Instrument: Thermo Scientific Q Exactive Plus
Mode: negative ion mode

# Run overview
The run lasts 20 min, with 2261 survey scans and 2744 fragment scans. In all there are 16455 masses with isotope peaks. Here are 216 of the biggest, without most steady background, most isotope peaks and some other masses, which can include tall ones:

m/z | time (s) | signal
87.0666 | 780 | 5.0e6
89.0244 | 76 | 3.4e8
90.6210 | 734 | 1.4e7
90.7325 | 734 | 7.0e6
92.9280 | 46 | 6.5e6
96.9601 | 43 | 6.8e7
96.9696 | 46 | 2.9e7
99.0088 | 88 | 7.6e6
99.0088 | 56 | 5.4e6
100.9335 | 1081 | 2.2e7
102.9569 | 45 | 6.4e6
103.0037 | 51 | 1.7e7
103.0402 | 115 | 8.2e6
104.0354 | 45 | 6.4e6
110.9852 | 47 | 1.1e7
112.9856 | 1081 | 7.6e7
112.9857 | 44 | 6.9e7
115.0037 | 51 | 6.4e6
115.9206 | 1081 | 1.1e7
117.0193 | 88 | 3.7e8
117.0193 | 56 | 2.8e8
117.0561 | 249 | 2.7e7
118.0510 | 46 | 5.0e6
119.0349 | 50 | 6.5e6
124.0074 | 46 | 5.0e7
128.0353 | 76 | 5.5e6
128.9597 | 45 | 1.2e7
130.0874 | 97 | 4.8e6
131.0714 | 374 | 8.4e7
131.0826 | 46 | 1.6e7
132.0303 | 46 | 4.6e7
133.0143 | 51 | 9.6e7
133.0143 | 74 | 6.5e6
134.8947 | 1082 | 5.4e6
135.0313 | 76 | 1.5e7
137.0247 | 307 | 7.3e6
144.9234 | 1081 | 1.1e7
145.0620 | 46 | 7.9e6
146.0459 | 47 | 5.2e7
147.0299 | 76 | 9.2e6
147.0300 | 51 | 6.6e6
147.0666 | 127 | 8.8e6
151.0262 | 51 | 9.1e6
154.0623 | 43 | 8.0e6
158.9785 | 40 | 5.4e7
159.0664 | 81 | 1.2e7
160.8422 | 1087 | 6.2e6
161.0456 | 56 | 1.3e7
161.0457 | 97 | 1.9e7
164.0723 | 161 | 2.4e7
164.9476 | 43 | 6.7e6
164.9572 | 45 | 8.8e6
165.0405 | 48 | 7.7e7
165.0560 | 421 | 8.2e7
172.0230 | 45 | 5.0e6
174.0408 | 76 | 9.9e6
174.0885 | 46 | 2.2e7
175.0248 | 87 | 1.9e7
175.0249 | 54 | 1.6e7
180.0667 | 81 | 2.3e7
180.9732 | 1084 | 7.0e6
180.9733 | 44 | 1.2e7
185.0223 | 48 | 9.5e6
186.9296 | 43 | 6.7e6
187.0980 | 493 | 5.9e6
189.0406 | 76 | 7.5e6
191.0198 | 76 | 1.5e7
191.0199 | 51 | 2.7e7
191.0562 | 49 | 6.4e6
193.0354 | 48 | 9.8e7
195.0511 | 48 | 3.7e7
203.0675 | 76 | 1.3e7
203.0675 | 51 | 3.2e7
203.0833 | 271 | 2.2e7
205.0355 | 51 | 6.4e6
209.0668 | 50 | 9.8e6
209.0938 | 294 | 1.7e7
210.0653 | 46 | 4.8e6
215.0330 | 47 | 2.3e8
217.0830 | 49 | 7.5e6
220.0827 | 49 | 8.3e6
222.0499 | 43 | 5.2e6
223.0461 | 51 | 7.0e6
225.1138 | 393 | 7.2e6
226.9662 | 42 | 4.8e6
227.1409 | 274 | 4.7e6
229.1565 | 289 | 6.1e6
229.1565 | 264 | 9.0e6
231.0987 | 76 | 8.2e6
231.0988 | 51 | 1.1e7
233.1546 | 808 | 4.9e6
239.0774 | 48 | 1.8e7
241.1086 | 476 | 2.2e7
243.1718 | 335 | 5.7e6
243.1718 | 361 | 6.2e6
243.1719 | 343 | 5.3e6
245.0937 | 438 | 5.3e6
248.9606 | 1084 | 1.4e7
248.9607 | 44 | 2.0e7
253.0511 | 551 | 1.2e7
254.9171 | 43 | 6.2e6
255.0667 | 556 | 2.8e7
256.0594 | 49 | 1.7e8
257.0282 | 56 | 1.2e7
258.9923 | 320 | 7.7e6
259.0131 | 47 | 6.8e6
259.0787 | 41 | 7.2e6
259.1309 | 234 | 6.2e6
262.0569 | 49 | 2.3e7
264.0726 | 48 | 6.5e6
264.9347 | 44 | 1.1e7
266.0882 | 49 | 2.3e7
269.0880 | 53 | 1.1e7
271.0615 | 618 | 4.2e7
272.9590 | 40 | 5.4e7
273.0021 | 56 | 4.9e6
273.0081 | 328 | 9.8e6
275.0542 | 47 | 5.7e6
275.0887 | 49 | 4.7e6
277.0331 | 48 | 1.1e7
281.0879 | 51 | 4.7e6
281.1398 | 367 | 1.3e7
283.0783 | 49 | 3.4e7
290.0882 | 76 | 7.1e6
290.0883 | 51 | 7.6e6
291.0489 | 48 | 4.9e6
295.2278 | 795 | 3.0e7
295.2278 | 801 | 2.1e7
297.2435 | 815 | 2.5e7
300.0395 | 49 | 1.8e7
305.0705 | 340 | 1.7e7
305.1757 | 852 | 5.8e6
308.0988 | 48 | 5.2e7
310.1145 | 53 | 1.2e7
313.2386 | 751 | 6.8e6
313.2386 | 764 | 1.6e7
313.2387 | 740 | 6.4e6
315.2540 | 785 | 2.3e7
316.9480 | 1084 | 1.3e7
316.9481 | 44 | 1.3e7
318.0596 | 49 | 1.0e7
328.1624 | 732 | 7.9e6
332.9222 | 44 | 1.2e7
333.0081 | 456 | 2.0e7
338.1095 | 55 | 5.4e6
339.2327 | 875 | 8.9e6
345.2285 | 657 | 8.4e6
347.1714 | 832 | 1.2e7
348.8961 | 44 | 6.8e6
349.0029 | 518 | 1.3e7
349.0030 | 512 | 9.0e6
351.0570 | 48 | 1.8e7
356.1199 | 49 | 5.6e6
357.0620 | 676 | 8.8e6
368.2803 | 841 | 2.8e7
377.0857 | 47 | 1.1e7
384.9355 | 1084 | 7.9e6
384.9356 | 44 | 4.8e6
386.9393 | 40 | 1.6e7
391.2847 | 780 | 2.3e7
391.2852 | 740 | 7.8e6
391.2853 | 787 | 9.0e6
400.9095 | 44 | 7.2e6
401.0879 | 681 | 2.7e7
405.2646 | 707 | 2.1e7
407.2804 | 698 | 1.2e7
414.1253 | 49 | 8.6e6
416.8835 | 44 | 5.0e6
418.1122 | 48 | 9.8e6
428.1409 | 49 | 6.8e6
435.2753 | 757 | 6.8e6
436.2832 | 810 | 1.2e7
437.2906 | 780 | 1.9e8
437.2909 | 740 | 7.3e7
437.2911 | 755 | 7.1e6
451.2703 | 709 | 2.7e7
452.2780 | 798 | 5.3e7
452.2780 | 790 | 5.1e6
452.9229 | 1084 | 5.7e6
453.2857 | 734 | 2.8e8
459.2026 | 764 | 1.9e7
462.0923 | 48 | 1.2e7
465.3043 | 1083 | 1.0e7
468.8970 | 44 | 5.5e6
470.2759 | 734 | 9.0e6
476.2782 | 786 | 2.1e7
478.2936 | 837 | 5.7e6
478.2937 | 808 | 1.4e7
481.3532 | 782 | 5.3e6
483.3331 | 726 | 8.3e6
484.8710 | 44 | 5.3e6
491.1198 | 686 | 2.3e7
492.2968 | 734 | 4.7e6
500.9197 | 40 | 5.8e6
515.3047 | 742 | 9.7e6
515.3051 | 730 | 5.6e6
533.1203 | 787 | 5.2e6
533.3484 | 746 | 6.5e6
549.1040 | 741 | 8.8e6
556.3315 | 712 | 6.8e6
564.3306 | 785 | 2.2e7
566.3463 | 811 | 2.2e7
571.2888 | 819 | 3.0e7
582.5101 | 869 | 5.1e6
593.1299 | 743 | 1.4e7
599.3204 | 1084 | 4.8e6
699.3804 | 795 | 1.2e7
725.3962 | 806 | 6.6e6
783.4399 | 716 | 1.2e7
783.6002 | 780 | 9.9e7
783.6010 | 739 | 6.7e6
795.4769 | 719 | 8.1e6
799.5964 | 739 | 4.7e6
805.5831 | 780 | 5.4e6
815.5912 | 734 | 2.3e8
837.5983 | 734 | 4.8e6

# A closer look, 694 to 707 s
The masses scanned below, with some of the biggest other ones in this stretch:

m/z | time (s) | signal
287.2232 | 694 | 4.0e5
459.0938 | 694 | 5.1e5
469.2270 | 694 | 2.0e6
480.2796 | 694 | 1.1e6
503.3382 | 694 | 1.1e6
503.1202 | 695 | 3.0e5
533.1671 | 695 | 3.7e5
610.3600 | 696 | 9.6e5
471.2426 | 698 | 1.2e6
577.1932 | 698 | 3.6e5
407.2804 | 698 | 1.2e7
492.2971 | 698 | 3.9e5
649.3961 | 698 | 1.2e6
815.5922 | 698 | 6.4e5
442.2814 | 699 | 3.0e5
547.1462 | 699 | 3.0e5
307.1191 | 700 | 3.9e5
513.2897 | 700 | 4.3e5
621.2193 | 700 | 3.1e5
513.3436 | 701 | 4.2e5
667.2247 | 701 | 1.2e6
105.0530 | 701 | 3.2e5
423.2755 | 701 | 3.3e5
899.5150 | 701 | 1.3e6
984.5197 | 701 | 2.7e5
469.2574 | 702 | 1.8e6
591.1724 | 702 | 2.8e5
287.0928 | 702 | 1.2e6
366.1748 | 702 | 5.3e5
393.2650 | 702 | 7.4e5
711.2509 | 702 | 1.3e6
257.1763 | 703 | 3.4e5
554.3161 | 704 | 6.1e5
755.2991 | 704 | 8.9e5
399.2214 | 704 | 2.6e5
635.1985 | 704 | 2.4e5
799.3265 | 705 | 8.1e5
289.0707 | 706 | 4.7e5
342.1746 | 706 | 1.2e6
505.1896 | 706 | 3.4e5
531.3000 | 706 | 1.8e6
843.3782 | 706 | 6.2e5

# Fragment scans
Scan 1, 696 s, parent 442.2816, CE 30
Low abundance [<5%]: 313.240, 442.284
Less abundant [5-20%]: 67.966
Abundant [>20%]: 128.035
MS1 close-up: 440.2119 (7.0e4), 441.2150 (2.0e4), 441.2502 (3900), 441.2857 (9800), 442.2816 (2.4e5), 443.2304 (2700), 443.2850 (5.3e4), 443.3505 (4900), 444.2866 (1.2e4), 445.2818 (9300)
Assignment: Tentative composition C23H40NO7-. Likely class: Carboxylic acids and derivatives.
Fragment ions: 442.284: C23H40NO7- precursor; 128.035: C5H6NO3-

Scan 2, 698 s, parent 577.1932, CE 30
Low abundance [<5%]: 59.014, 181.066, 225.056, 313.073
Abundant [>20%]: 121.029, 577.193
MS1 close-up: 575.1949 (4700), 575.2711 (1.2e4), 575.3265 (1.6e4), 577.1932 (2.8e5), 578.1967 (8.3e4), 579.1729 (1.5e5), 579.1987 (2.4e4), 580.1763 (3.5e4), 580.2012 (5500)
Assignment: Tentative composition C28H33O13-.
Fragment ions: 577.193: C28H33O13- precursor; 313.073: C17H13O6-; 121.029: C7H5O2-

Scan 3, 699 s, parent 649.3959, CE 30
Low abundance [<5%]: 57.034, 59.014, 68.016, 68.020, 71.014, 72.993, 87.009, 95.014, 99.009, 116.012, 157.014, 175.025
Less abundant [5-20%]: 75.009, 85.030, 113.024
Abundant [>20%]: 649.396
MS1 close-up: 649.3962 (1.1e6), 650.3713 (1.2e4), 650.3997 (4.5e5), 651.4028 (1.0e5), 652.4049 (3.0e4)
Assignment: C36H57O10-; most likely C36H58O10 as [M-H]-. No structure assigned. Likely class: Prenol lipids.
Fragment ions: 649.396: C36H57O10- precursor; 175.025: C6H7O6-; 157.014: C6H5O5-; 113.024: C5H5O3-; 99.009: C4H3O3-; 95.014: C5H3O2-; 87.009: C3H3O3-; 85.030: C4H5O2-; 75.009: C2H3O3-; 72.993: C2HO3-; 71.014: C3H3O2-; 59.014: C2H3O2-; 57.034: C3H5O-
Structure candidates for C36H58O10 [M-H]-, most likely first: soyasapogenol A 3-O-beta-glucuronide, CC1(C)CC2C3=CCC4C5(C)CCC(OC6OC(C(=O)O)C(O)C(O)C6O)C(C)(CO)C5CCC4(C)C3(C)CCC2(C)C(O)C1O: 0.24; CC1(C)CCC2(CO)C(O)CC3(C)C(=CCC4C5(C)CCC(OC6OC(C(=O)O)C(O)C(O)C6O)C(C)(CO)C5CCC43C)C2C1: 0.05; none of these: 0.71

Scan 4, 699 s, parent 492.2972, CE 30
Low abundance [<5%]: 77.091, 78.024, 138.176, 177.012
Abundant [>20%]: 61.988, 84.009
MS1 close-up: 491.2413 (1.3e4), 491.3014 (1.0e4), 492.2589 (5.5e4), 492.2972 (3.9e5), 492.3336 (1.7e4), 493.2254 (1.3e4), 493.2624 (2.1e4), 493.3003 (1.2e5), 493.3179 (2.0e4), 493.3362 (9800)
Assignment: Tentative composition C27H42NO7-.
Fragment ions: 84.009: C3H2NO2-

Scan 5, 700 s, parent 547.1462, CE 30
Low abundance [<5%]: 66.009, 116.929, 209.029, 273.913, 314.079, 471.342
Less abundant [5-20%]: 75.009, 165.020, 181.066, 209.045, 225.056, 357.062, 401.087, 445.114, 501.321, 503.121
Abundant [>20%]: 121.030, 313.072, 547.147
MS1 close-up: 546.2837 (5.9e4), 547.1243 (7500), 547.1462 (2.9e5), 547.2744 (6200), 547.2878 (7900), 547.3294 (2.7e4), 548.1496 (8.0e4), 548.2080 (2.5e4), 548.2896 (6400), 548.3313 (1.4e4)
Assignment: C26H27O13-; most likely C26H28O13 as [M-H]-. No structure assigned.
Fragment ions: 547.147: C26H27O13- precursor; 503.121: C24H23O12- (loss of C2H4O); 445.114: C22H21O10-; 401.087: C20H17O9-; 357.062: C18H13O8-; 313.072: C17H13O6-; 225.056: C14H9O3-; 209.045: C10H9O5-; 181.066: C13H9O-; 165.020: C8H5O4-; 121.030: C7H5O2-; 75.009: C2H3O3-

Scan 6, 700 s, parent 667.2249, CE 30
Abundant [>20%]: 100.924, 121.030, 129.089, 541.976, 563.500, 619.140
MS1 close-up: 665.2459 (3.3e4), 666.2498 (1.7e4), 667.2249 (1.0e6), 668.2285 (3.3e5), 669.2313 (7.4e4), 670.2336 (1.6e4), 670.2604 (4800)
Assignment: Tentative composition C31H39O16-. Much of the strong signal is not assigned to this ion.

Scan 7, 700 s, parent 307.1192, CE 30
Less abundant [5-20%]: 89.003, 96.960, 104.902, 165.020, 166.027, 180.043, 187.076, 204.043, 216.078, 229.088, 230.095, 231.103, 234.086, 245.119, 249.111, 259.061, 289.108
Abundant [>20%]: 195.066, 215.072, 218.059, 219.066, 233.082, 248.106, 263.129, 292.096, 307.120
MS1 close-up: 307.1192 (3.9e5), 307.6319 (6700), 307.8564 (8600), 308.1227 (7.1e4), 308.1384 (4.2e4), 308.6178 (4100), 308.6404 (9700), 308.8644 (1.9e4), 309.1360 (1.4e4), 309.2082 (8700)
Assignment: Ion formula C16H19O6-; adduct and structure open.
Fragment ions: 307.120: C16H19O6- precursor; 292.096: C15H16O6-•; 289.108: C16H17O5- (loss of H2O); 263.129: C15H19O4- (loss of CO2); 259.061: C14H11O5-; 248.106: C14H16O4-•; 245.119: C15H17O3- (loss of CH2O3); 233.082: C13H13O4- (loss of C3H6O2); 231.103: C14H15O3- (loss of C2H4O3); 230.095: C14H14O3-•; 229.088: C14H13O3- (loss of C2H6O3); 219.066: C12H11O4- (loss of C4H8O2); 218.059: C12H10O4-•; 216.078: C13H12O3-•; 215.072: C13H11O3- (loss of C3H8O3); 204.043: C11H8O4-•; 195.066: C10H11O4-; 187.076: C12H11O2-; 180.043: C9H8O4-•; 165.020: C8H5O4-

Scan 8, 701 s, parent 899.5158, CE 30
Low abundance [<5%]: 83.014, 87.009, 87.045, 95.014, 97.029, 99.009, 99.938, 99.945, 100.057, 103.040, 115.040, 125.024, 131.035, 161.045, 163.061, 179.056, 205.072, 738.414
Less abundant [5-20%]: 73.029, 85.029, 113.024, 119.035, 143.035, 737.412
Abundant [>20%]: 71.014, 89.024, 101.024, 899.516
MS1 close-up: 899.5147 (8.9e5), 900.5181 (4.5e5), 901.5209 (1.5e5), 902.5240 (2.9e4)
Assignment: Formula: undetermined. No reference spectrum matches.

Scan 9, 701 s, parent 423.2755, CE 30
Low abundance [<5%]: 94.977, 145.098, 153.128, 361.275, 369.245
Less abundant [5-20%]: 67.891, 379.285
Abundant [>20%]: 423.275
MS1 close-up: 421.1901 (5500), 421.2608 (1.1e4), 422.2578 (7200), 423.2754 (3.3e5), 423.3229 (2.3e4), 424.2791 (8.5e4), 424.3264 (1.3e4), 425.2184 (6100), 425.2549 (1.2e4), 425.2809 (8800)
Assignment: Tentative composition C24H39O6-.
Fragment ions: 423.275: C24H39O6- precursor; 379.285: C23H39O4- (loss of CO2); 369.245: C24H33O3- (loss of 3 H2O); 361.275: C23H37O3- (loss of CH2O3); 153.128: C10H17O-

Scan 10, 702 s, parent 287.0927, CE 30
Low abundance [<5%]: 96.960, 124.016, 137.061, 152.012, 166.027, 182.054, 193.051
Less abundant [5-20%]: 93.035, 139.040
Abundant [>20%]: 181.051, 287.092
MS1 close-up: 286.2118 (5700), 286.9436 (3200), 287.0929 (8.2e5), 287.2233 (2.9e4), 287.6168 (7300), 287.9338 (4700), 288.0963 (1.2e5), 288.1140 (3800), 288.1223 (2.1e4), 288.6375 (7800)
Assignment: Ion formula C16H15O5-; adduct and structure open.
Fragment ions: 287.092: C16H15O5- precursor; 181.051: C9H9O4-; 139.040: C7H7O3-; 93.035: C6H5O-

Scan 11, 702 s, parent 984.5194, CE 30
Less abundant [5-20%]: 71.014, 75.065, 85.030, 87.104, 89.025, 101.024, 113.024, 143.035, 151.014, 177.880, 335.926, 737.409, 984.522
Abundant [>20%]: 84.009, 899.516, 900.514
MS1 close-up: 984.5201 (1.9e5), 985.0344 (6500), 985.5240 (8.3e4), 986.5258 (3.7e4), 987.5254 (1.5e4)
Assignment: Formula: undetermined. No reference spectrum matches.

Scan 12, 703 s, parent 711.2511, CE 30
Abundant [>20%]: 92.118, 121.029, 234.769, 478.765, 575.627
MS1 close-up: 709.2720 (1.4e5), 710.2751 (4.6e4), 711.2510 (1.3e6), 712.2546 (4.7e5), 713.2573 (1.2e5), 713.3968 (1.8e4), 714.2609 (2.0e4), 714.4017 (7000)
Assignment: Tentative composition C33H43O17-. This scan alone may not settle the call.

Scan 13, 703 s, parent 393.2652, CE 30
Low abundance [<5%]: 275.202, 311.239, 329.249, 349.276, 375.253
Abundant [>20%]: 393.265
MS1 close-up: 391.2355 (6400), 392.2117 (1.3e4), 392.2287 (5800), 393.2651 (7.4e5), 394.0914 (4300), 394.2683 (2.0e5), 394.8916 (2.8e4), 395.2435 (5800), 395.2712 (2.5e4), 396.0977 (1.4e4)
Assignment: Likely Norcholic acid, CC(CC(=O)O)C1CCC2C3C(O)CC4CC(O)CCC4(C)C3CC(O)C12C or a close isomer (C23H38O5, [M-H]-).
Fragment ions: 393.265: C23H37O5- precursor; 375.253: C23H35O4- (loss of H2O); 349.276: C22H37O3- (loss of CO2); 329.249: C22H33O2- (loss of CH2O2 + H2O); 311.239: C22H31O-; 275.202: C18H27O2-
Structure candidates for C23H38O5 [M-H]-, most likely first: Norcholic acid, CC(CC(=O)O)C1CCC2C3C(O)CC4CC(O)CCC4(C)C3CC(O)C12C: 0.13; CC(CCC(=O)O)C1CCC2C3C(O)CC4CC(O)CCC4C3CC(O)C12C: 0.08; CC(CCC(=O)O)C1CCC2C1C(O)CC1C2C(O)CC2CC(O)CCC21C: 0.08; Noravicholic acid, CC(CC(=O)O)C1C(O)CC2C3C(O)CC4CC(O)CCC4(C)C3CCC21C: 0.07; CC12CCC(O)CC1CC(O)C1C2CC(O)C2(C)C(CCCC(=O)O)CCC12: 0.05; none of these: 0.59

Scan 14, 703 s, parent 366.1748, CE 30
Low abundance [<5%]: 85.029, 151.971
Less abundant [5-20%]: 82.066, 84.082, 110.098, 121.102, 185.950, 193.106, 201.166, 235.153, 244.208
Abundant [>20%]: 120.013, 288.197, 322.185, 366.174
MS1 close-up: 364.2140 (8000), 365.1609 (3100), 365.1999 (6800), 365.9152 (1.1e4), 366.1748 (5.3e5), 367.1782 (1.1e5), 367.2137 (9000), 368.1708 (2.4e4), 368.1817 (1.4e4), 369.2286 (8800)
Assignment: C19H28NO4S-; most likely C19H29NO4S as [M-H]-. No structure assigned.
Fragment ions: 366.174: C19H28NO4S- precursor; 322.185: C18H28NO2S- (loss of CO2); 288.197: C18H26NO2- (loss of CH2O2S); 244.208: C17H26N-; 235.153: C15H23S-; 201.166: C15H21-; 193.106: C12H17S-; 121.102: C9H13-; 120.013: C3H6NO2S-; 110.098: C7H12N-; 85.029: C4H5O2-; 84.082: C5H10N-; 82.066: C5H8N-

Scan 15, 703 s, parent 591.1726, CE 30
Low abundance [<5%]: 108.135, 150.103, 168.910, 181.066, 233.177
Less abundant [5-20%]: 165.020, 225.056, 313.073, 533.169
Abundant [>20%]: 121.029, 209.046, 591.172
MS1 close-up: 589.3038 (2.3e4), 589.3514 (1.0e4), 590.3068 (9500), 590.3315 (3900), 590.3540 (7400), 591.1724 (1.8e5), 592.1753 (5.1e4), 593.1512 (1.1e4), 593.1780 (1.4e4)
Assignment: C28H31O14-; most likely C28H32O14 as [M-H]-. No structure assigned.
Fragment ions: 591.172: C28H31O14- precursor; 533.169: C26H29O12- (loss of C2H2O2); 313.073: C17H13O6-; 225.056: C14H9O3-; 209.046: C10H9O5-; 181.066: C13H9O-; 165.020: C8H5O4-; 121.029: C7H5O2-

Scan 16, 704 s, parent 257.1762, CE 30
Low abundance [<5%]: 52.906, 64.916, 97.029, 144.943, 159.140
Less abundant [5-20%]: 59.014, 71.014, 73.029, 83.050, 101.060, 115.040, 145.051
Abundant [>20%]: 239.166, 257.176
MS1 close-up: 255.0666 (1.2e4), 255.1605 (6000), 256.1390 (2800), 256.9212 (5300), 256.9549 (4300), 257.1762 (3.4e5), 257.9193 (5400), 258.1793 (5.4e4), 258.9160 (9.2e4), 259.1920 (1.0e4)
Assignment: Ion formula C14H25O4-; adduct and structure open. Likely class: Fatty Acyls.
Fragment ions: 257.176: C14H25O4- precursor; 239.166: C14H23O3- (loss of H2O); 145.051: C6H9O4-; 115.040: C5H7O3-; 101.060: C5H9O2-; 97.029: C5H5O2-; 83.050: C5H7O-; 73.029: C3H5O2-; 71.014: C3H3O2-; 59.014: C2H3O2-

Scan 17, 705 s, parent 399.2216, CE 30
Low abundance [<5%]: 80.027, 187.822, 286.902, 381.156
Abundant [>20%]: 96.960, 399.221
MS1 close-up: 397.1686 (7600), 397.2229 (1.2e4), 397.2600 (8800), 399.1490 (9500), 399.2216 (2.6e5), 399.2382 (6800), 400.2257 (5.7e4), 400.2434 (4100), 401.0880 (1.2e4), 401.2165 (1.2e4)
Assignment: C21H35O5S-; most likely C21H36O5S as [M-H]-. No structure assigned.
Fragment ions: 399.221: C21H35O5S- precursor; 96.960: HO4S-
Structure candidates for C21H36O5S [M-H]-, most likely first: CC(O)C1CCC2C3CCC4CC(OS(=O)(=O)O)CCC4(C)C3CCC12C: 0.43; CC(OS(=O)(=O)O)C1CCC2C3CCC4CC(O)CCC4(C)C3CCC12C: 0.08; CC12CCCCC1CCC1C2CCC2(C)C(CC(O)OS(=O)(=O)O)CCC12: 0.06; none of these: 0.43

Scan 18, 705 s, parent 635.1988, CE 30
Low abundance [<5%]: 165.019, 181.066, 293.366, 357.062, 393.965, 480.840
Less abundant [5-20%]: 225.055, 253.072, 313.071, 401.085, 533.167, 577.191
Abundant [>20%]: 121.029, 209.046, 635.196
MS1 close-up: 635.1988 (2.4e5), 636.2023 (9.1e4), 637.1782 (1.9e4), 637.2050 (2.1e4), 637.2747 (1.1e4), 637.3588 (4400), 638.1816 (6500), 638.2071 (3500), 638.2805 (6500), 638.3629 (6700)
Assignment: C30H35O15-; most likely C30H36O15 as [M-H]-. No structure assigned.
Fragment ions: 635.196: C30H35O15- precursor; 577.191: C28H33O13- (loss of C2H2O2); 533.167: C26H29O12-; 357.062: C18H13O8-; 313.071: C17H13O6-; 253.072: C12H13O6-; 225.055: C14H9O3-; 209.046: C10H9O5-; 121.029: C7H5O2-

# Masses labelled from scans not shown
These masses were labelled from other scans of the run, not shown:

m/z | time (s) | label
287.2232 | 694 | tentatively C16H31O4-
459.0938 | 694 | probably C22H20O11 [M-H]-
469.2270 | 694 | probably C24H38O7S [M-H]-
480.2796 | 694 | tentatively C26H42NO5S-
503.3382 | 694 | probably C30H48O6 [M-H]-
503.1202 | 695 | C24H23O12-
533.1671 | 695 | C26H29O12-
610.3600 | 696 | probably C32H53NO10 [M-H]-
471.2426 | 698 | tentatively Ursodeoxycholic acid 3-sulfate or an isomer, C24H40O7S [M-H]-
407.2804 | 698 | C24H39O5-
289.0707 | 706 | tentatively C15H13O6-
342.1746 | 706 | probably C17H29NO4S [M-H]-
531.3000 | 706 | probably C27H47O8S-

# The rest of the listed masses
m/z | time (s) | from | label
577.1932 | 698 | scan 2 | tentatively C28H33O13-
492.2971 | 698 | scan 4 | tentatively C27H42NO7-
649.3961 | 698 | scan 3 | probably C36H58O10 [M-H]-
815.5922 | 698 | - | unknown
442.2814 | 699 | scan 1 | tentatively C23H40NO7-
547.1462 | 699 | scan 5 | probably C26H28O13 [M-H]-
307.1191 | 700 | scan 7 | C16H19O6-
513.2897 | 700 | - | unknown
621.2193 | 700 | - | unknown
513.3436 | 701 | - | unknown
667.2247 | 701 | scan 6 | tentatively C31H39O16- (the spectrum may be mixed)
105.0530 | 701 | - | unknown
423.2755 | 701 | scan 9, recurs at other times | tentatively C24H39O6- (perhaps background, or a peak's tail)
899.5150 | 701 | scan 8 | unknown
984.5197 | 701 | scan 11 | unknown
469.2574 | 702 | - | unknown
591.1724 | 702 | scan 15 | probably C28H32O14 [M-H]-
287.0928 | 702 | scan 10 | C16H15O5-
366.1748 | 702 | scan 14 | probably C19H29NO4S [M-H]-
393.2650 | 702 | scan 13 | likely Norcholic acid or an isomer, C23H38O5 [M-H]-
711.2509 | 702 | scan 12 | tentatively C33H43O17-
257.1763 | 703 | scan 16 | C14H25O4-
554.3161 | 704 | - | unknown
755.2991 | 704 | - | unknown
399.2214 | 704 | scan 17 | probably C21H36O5S [M-H]-
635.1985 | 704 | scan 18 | probably C30H36O15 [M-H]-
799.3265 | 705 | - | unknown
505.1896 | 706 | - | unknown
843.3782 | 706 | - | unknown